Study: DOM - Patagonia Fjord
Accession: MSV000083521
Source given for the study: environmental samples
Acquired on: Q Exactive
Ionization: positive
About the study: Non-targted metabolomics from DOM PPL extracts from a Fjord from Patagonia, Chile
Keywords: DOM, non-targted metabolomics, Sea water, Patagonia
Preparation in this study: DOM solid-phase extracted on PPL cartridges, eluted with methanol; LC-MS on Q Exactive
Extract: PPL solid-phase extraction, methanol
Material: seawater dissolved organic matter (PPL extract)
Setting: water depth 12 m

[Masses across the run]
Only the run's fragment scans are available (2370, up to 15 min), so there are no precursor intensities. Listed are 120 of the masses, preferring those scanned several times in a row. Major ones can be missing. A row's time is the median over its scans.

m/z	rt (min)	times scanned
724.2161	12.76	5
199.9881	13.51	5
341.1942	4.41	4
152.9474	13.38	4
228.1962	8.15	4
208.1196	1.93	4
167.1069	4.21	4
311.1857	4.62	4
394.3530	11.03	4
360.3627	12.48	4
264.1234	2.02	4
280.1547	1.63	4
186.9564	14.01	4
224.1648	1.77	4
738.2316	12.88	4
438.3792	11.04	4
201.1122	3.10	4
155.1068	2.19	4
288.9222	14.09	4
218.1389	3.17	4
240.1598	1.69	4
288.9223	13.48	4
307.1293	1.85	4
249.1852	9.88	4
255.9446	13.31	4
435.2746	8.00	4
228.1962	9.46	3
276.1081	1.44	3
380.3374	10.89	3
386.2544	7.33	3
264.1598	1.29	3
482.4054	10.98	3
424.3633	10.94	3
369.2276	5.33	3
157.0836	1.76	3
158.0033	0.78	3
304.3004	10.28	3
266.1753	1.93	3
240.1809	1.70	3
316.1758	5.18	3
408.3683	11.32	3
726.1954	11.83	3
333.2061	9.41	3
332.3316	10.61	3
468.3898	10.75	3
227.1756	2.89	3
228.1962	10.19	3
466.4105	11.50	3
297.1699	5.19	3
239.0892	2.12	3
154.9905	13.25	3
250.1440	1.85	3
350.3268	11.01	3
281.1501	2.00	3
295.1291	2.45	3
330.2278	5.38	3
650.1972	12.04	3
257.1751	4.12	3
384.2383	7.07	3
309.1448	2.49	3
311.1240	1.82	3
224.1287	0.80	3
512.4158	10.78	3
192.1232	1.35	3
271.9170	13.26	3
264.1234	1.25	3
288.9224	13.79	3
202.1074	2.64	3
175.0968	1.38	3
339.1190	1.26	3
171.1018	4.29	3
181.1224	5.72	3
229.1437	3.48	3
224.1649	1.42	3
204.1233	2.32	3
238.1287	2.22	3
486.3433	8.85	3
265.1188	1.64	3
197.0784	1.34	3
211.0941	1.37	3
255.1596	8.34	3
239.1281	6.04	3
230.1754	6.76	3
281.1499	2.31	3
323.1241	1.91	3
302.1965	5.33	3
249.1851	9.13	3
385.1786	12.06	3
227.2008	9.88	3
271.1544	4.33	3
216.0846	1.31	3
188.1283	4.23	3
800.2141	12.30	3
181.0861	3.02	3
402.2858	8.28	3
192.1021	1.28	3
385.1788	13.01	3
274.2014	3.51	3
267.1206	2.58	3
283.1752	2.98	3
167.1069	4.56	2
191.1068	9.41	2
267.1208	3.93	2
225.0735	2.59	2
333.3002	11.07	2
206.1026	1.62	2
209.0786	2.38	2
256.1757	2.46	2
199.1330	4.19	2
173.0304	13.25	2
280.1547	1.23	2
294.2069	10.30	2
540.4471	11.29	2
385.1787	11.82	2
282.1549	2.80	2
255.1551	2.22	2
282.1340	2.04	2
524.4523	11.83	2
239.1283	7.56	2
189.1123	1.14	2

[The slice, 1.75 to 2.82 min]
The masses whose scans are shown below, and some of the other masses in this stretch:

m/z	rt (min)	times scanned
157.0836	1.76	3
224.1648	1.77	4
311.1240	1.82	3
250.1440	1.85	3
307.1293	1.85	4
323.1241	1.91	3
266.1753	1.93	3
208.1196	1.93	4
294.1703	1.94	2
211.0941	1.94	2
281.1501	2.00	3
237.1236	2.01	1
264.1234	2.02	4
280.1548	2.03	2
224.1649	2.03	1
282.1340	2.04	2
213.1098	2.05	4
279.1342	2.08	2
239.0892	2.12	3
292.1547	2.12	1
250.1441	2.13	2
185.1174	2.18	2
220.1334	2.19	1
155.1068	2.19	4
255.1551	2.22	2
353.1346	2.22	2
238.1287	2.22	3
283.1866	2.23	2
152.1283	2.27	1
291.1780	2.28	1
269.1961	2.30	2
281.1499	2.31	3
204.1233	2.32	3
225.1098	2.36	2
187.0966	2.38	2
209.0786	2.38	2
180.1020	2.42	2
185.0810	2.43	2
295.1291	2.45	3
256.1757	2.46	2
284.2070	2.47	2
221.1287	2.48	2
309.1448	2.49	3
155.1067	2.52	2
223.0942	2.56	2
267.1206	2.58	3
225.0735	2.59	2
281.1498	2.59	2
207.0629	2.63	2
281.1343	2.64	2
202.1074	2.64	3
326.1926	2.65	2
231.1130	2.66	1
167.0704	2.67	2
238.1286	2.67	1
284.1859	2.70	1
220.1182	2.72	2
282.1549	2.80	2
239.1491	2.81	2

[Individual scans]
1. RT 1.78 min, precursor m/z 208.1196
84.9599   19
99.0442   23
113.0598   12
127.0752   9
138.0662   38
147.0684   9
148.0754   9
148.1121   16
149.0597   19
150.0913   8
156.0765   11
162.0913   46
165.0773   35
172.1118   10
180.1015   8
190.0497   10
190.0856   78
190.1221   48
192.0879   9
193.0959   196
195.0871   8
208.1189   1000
Best ion formula, uncertain: C9H14N5O+. Estimated probability 0.88.
Chance of each structure for C9H13N5O [M+H]+:
- 2-(dimethylamino)-3,7-dimethylpurin-6-one, CN(C)c1nc(=O)c2c(ncn2C)n1C (0.09)
- 2-(dimethylamino)-1,9-dimethylpurin-6-one, CN(C)c1nc2c(ncn2C)c(=O)n1C (0.06)
- other (0.85)
Peak assignments:
- 208.1189: precursor
- 193.0959: C8H11N5O+•
- 190.0856: C9H10N4O+•
- 165.0773: C7H9N4O+
- 138.0662: C6H8N3O+

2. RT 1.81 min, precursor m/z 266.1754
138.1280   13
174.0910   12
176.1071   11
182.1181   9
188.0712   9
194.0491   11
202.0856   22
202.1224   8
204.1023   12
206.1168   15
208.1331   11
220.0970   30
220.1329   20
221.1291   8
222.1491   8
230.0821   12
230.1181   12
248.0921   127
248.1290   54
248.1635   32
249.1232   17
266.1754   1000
Best ion formula, uncertain: C15H24NO3+. This scan alone may not settle the call.

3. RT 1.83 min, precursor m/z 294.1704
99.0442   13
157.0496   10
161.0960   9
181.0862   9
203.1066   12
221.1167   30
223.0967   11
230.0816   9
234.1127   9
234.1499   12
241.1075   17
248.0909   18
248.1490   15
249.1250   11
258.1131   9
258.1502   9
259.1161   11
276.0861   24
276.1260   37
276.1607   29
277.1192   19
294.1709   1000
Best ion formula, uncertain: C16H24NO4+. Estimated probability 0.89.
Peak assignments:
- 294.1709: precursor
- 234.1499: C14H20NO2+
- 234.1127: C13H16NO3+
- 223.0967: C12H15O4+
- 221.1167: C13H17O3+
- 203.1066: C13H15O2+
- 181.0862: C10H13O3+
- 161.0960: C11H13O+
- 157.0496: C7H9O4+
- 99.0442: C5H7O2+

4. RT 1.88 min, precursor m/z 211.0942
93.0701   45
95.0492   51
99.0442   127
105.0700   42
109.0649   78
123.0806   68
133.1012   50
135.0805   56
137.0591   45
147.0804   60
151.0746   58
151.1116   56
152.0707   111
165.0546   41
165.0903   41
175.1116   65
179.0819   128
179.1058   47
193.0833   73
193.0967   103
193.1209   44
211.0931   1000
Best ion formula, uncertain: C9H16NaO4+. This scan alone may not settle the call.

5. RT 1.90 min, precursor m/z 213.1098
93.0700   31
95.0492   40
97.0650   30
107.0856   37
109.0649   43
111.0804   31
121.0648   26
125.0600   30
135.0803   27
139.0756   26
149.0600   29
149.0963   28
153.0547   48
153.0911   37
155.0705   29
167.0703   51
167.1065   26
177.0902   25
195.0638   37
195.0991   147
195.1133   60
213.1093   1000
Mass differences fit H2O to 195.0991. Fragments with one fitting formula: 167.0703 C9H11O3+, 155.0705 C8H11O3+, 153.0547 C8H9O3+, 139.0756 C8H11O2+.

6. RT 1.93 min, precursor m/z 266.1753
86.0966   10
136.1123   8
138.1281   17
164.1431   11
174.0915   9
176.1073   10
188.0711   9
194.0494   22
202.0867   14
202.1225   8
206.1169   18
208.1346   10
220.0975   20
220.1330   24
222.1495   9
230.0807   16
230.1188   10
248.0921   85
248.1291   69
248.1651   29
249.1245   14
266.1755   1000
Best ion formula, uncertain: C15H24NO3+. This scan alone may not settle the call.

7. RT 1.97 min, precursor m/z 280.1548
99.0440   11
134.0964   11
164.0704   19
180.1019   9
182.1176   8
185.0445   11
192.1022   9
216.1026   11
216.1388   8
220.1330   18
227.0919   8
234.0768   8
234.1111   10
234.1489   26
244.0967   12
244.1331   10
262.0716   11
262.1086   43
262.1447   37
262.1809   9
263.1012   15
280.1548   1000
Composition C15H22NO4+; not identified further. Estimated probability 0.95.
Peak assignments:
- 280.1548: precursor
- 262.1447: C15H20NO3+
- 244.1331: C15H18NO2+
- 234.1489: C14H20NO2+
- 220.1330: C13H18NO2+
- 216.1388: C14H18NO+
- 216.1026: C13H14NO2+
- 192.1022: C11H14NO2+
- 182.1176: C10H16NO2+
- 180.1019: C10H14NO2+
- 164.0704: C9H10NO2+
- 134.0964: C9H12N+
- 99.0440: C5H7O2+

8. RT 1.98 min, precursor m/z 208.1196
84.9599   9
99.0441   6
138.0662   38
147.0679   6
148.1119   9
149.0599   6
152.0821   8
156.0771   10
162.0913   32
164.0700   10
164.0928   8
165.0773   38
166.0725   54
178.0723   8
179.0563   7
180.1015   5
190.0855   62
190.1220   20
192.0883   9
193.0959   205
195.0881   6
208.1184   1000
Best ion formula, uncertain: C9H14N5O+. Estimated probability 0.88.
Chance of each structure for C9H13N5O [M+H]+:
- 2-(dimethylamino)-3,7-dimethylpurin-6-one, CN(C)c1nc(=O)c2c(ncn2C)n1C (0.10)
- 2-(dimethylamino)-1,9-dimethylpurin-6-one, CN(C)c1nc2c(ncn2C)c(=O)n1C (0.06)
- other (0.84)
Peak assignments:
- 208.1184: precursor
- 193.0959: C8H11N5O+•
- 190.0855: C9H10N4O+•
- 166.0725: C6H8N5O+
- 165.0773: C7H9N4O+
- 138.0662: C6H8N3O+

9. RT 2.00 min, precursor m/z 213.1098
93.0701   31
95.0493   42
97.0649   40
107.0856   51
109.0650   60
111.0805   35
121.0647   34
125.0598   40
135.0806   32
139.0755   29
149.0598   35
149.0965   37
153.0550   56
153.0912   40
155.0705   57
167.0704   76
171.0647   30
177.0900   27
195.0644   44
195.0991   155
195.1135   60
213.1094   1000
Mass differences fit H2O to 195.0991. Fragments with one fitting formula: 167.0704 C9H11O3+, 155.0705 C8H11O3+, 153.0550 C8H9O3+, 139.0755 C8H11O2+.

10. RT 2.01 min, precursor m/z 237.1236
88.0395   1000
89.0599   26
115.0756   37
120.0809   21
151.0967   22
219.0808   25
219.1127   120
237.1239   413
C12H17N2O3+; most likely C12H16N2O3 as [M+H]+. No structure assigned. This scan alone may not settle the call. Estimated probability 0.82.
Peak assignments:
- 237.1239: precursor
- 219.1127: C12H15N2O2+
- 88.0395: C3H6NO2+

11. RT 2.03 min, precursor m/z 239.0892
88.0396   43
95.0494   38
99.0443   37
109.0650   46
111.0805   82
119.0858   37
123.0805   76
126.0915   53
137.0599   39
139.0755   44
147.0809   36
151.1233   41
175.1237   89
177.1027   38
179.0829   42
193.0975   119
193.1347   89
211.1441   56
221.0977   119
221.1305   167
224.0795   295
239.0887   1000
Composition C10H16NaO5+; not identified further. This ion alone may not settle the call.

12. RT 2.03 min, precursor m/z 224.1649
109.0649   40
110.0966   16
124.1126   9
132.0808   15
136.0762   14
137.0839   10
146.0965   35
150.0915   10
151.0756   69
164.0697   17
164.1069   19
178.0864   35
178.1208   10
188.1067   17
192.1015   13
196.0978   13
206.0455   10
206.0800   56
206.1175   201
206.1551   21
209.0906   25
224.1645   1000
Best ion formula, uncertain: C13H22NO2+.

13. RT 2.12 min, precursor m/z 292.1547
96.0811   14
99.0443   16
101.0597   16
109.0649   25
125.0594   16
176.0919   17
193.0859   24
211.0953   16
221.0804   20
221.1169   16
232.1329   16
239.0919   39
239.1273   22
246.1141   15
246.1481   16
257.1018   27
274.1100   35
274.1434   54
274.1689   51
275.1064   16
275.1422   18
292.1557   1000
Composition C16H22NO4+; not identified further. Estimated probability 0.97.
Chance of each structure for C16H21NO4 [M+H]+:
- 4-cyano-4-(3,4-dimethoxyphenyl)-5-methylhexanoic acid, COc1ccc(C(C#N)(CCC(=O)O)C(C)C)cc1OC (0.11)
- other (0.89)
Peak assignments:
- 292.1557: precursor
- 274.1434: C16H20NO3+
- 246.1481: C15H20NO2+
- 239.1273: C13H19O4+
- 232.1329: C14H18NO2+
- 221.1169: C13H17O3+
- 221.0804: C12H13O4+
- 193.0859: C11H13O3+
- 176.0919: C7H14NO4+
- 125.0594: C7H9O2+
- 109.0649: C7H9O+
- 101.0597: C5H9O2+
- 99.0443: C5H7O2+
- 96.0811: C6H10N+

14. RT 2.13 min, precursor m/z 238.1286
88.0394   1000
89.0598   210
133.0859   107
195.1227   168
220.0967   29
Composition C9H20NO6+; not identified further. Estimated probability 1.00. Class: Carboxylic acids and derivatives.
Peak assignments:
- 195.1227: C8H19O5+
- 89.0598: C4H9O2+
- 88.0394: C3H6NO2+

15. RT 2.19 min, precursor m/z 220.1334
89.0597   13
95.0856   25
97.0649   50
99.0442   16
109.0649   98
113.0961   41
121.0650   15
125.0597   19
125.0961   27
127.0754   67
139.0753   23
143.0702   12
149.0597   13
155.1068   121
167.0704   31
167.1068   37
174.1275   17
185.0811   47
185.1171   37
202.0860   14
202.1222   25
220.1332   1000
Composition C13H18NO2+; not identified further. Estimated probability 0.99.
Peak assignments:
- 220.1332: precursor
- 202.1222: C13H16NO+
- 174.1275: C12H16N+
- 167.1068: C10H15O2+
- 155.1068: C9H15O2+
- 149.0597: C9H9O2+
- 139.0753: C8H11O2+
- 127.0754: C7H11O2+
- 125.0961: C8H13O+
- 125.0597: C7H9O2+
- 121.0650: C8H9O+
- 113.0961: C7H13O+
- 109.0649: C7H9O+
- 99.0442: C5H7O2+
- 97.0649: C6H9O+
- 95.0856: C7H11+

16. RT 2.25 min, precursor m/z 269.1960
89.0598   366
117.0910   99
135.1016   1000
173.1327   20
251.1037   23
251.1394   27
Composition C12H29O6+; not identified further. Estimated probability 0.98. Class: Organooxygen compounds.
Peak assignments:
- 135.1016: C6H15O3+
- 117.0910: C6H13O2+
- 89.0598: C4H9O2+

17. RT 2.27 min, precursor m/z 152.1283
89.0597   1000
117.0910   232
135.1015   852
[M+NH4]+ of C6H14O3, probably 2-(2-Ethoxyethoxy)ethanol, CCOCCOCCO. Estimated probability 0.77. Class: Organooxygen compounds.
Chance of each structure for C6H14O3 [M+NH4]+:
- 2-(2-Ethoxyethoxy)ethanol, CCOCCOCCO (0.77)
- other (0.23)
Peak assignments:
- 135.1015: C6H15O3+
- 117.0910: C6H13O2+
- 89.0597: C4H9O2+

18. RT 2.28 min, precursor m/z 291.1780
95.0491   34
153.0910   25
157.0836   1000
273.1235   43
Comes out with scan 17, and the two masses fit one molecule, C6H14O3, as [M+NH4]+ there and [2M+Na]+ here. That would make the ion C12H28NaO6+.
Peak assignments:
- 157.0836: C6H14NaO3+

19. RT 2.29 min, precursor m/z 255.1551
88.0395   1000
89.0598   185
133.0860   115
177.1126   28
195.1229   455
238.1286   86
[M+NH4]+ of C9H19NO6; best candidate, uncertain: 2-[2-[2-(2-hydroxyethoxy)ethoxy]ethoxy]ethyl carbamate, NC(=O)OCCOCCOCCOCCO. Estimated probability 0.59. Class: Carboxylic acids and derivatives.
Chance of each structure for C9H19NO6 [M+NH4]+:
- 2-[2-[2-(2-hydroxyethoxy)ethoxy]ethoxy]ethyl carbamate, NC(=O)OCCOCCOCCOCCO (0.59)
- other (0.41)
Peak assignments:
- 238.1286: C9H20NO6+
- 195.1229: C8H19O5+
- 89.0598: C4H9O2+
- 88.0395: C3H6NO2+

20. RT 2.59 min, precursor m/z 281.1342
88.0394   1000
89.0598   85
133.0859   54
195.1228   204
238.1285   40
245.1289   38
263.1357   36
C10H21N2O7+; most likely C10H20N2O7 as [M+H]+. No structure assigned. Estimated probability 0.96. Class: Carboxylic acids and derivatives.
Chance of each structure for C10H20N2O7 [M+H]+:
- 2-[2-[2-(2-carbamoyloxyethoxy)ethoxy]ethoxy]ethyl carbamate, NC(=O)OCCOCCOCCOCCOC(N)=O (0.35)
- NC(=O)NC(=O)OCCOCCOCCOCCO (in silico) (0.12)
- other (0.53)
Peak assignments:
- 195.1228: C8H19O5+
- 89.0598: C4H9O2+
- 88.0394: C3H6NO2+

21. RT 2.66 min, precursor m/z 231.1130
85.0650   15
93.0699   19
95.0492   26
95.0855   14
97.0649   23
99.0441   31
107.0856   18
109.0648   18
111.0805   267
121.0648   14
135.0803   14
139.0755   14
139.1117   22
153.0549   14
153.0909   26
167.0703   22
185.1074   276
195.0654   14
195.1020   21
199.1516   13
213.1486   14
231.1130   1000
C13H15N2O2+; most likely C13H14N2O2 as [M+H]+. No structure assigned. Estimated probability 0.90.
Peak assignments:
- 231.1130: precursor
- 185.1074: C12H13N2+
- 153.0909: C9H13O2+
- 139.0755: C8H11O2+
- 121.0648: C8H9O+
- 111.0805: C7H11O+
- 109.0648: C7H9O+
- 107.0856: C8H11+
- 99.0441: C5H7O2+
- 97.0649: C6H9O+
- 95.0855: C7H11+
- 95.0492: C6H7O+
- 93.0699: C7H9+
- 85.0650: C5H9O+

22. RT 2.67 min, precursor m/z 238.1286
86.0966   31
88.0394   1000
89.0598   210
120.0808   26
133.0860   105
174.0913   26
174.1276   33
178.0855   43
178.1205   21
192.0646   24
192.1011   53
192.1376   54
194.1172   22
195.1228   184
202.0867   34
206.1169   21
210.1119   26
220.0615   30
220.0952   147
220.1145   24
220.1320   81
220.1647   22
[M+H]+ of C9H19NO6, probably 2-[2-[2-(2-hydroxyethoxy)ethoxy]ethoxy]ethyl carbamate, NC(=O)OCCOCCOCCOCCO. Estimated probability 0.72. Class: Carboxylic acids and derivatives.
Chance of each structure for C9H19NO6 [M+H]+:
- 2-[2-[2-(2-hydroxyethoxy)ethoxy]ethoxy]ethyl carbamate, NC(=O)OCCOCCOCCOCCO (0.72)
- other (0.28)
Peak assignments:
- 195.1228: C8H19O5+
- 89.0598: C4H9O2+
- 88.0394: C3H6NO2+

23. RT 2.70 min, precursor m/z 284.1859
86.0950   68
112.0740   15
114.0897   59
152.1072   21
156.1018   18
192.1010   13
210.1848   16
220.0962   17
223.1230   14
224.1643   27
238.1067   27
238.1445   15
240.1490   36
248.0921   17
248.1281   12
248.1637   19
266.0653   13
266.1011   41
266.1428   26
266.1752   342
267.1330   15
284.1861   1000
Best ion formula, uncertain: C15H26NO4+. Estimated probability 0.90.
Peak assignments:
- 284.1861: precursor
- 266.1752: C15H24NO3+
- 248.1637: C15H22NO2+
- 238.1445: C13H20NO3+
- 224.1643: C13H22NO2+
- 210.1848: C13H24NO+
- 156.1018: C8H14NO2+
- 152.1072: C9H14NO+

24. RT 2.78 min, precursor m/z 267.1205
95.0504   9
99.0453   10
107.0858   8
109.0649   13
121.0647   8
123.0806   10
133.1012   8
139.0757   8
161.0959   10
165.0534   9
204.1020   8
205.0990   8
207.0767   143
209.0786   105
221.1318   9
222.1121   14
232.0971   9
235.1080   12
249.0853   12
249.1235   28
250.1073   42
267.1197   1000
Composition C12H20NaO5+; not identified further. This ion alone may not settle the call.

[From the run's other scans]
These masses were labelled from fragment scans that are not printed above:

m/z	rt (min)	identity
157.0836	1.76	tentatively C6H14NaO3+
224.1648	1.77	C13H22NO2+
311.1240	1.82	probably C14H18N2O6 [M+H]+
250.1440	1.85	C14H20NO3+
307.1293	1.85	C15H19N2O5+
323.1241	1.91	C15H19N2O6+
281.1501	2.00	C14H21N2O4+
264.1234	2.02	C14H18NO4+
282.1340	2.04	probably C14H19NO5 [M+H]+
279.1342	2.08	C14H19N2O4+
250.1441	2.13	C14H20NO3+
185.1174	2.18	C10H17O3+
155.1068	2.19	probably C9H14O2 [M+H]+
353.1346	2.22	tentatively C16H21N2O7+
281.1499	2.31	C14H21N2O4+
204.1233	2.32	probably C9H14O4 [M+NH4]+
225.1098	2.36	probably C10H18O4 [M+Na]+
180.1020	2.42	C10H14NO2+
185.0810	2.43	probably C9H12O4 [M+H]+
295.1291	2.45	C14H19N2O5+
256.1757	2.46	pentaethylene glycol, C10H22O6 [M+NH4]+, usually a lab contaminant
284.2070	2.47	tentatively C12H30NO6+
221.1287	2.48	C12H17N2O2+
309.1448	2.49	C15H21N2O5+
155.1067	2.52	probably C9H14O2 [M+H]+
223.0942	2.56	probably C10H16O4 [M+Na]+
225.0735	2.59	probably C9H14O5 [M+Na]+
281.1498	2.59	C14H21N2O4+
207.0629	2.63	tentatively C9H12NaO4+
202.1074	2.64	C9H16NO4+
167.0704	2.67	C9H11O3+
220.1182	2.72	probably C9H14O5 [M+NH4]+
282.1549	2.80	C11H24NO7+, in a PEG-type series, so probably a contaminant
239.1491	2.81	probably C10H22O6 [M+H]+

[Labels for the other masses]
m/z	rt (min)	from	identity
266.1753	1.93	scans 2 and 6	tentatively C15H24NO3+
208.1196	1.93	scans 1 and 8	tentatively C9H14N5O+
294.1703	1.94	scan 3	tentatively C16H24NO4+
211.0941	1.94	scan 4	tentatively C9H16NaO4+
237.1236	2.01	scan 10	probably C12H16N2O3 [M+H]+
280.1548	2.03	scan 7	C15H22NO4+
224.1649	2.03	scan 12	tentatively C13H22NO2+
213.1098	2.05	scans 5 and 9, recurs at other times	unknown (perhaps background, or a peak's tail)
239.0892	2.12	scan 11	probably C10H16NaO5+
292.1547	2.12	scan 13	C16H22NO4+
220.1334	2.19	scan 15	C13H18NO2+
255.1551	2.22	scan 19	tentatively 2-[2-[2-(2-hydroxyethoxy)ethoxy]ethoxy]ethyl carbamate, C9H19NO6 [M+NH4]+, usually a lab contaminant
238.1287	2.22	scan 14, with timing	probably [M+H]+ of the molecule that gives 255.1551 (C9H19NO6), usually a lab contaminant
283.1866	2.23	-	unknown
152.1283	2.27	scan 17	likely 2-(2-Ethoxyethoxy)ethanol, C6H14O3 [M+NH4]+, usually a lab contaminant
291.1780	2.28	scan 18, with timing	probably [2M+Na]+ of the molecule that gives 152.1283 (likely 2-(2-Ethoxyethoxy)ethanol), usually a lab contaminant
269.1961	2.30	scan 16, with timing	probably [2M+H]+ of the molecule that gives 152.1283 (likely 2-(2-Ethoxyethoxy)ethanol), usually a lab contaminant
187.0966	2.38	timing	probably [M+H]+ of the molecule that gives 204.1233 (C9H14O4)
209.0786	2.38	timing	probably [M+Na]+ of the molecule that gives 204.1233 (C9H14O4)
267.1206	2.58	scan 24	probably C12H20NaO5+
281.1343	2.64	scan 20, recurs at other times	probably C10H20N2O7 [M+H]+ (perhaps background, or a peak's tail)
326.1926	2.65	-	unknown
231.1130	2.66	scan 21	probably C13H14N2O2 [M+H]+
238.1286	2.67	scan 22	likely 2-[2-[2-(2-hydroxyethoxy)ethoxy]ethoxy]ethyl carbamate, C9H19NO6 [M+H]+, usually a lab contaminant
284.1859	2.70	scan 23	tentatively C15H26NO4+

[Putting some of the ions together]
- At 2.22 min, 2 masses probably come from one molecule, tentatively 2-[2-[2-(2-hydroxyethoxy)ethoxy]ethoxy]ethyl carbamate (C9H19NO6), usually a lab contaminant: 255.1551 [M+NH4]+ and 238.1287 [M+H]+.
- At 2.27 min, 3 masses probably come from one molecule, likely 2-(2-Ethoxyethoxy)ethanol (C6H14O3), usually a lab contaminant: 152.1283 [M+NH4]+, 269.1961 [2M+H]+ and 291.1780 [2M+Na]+.
- At 2.32 min, 3 masses probably come from one molecule, C9H14O4: 204.1233 [M+NH4]+, 187.0966 [M+H]+ and 209.0786 [M+Na]+.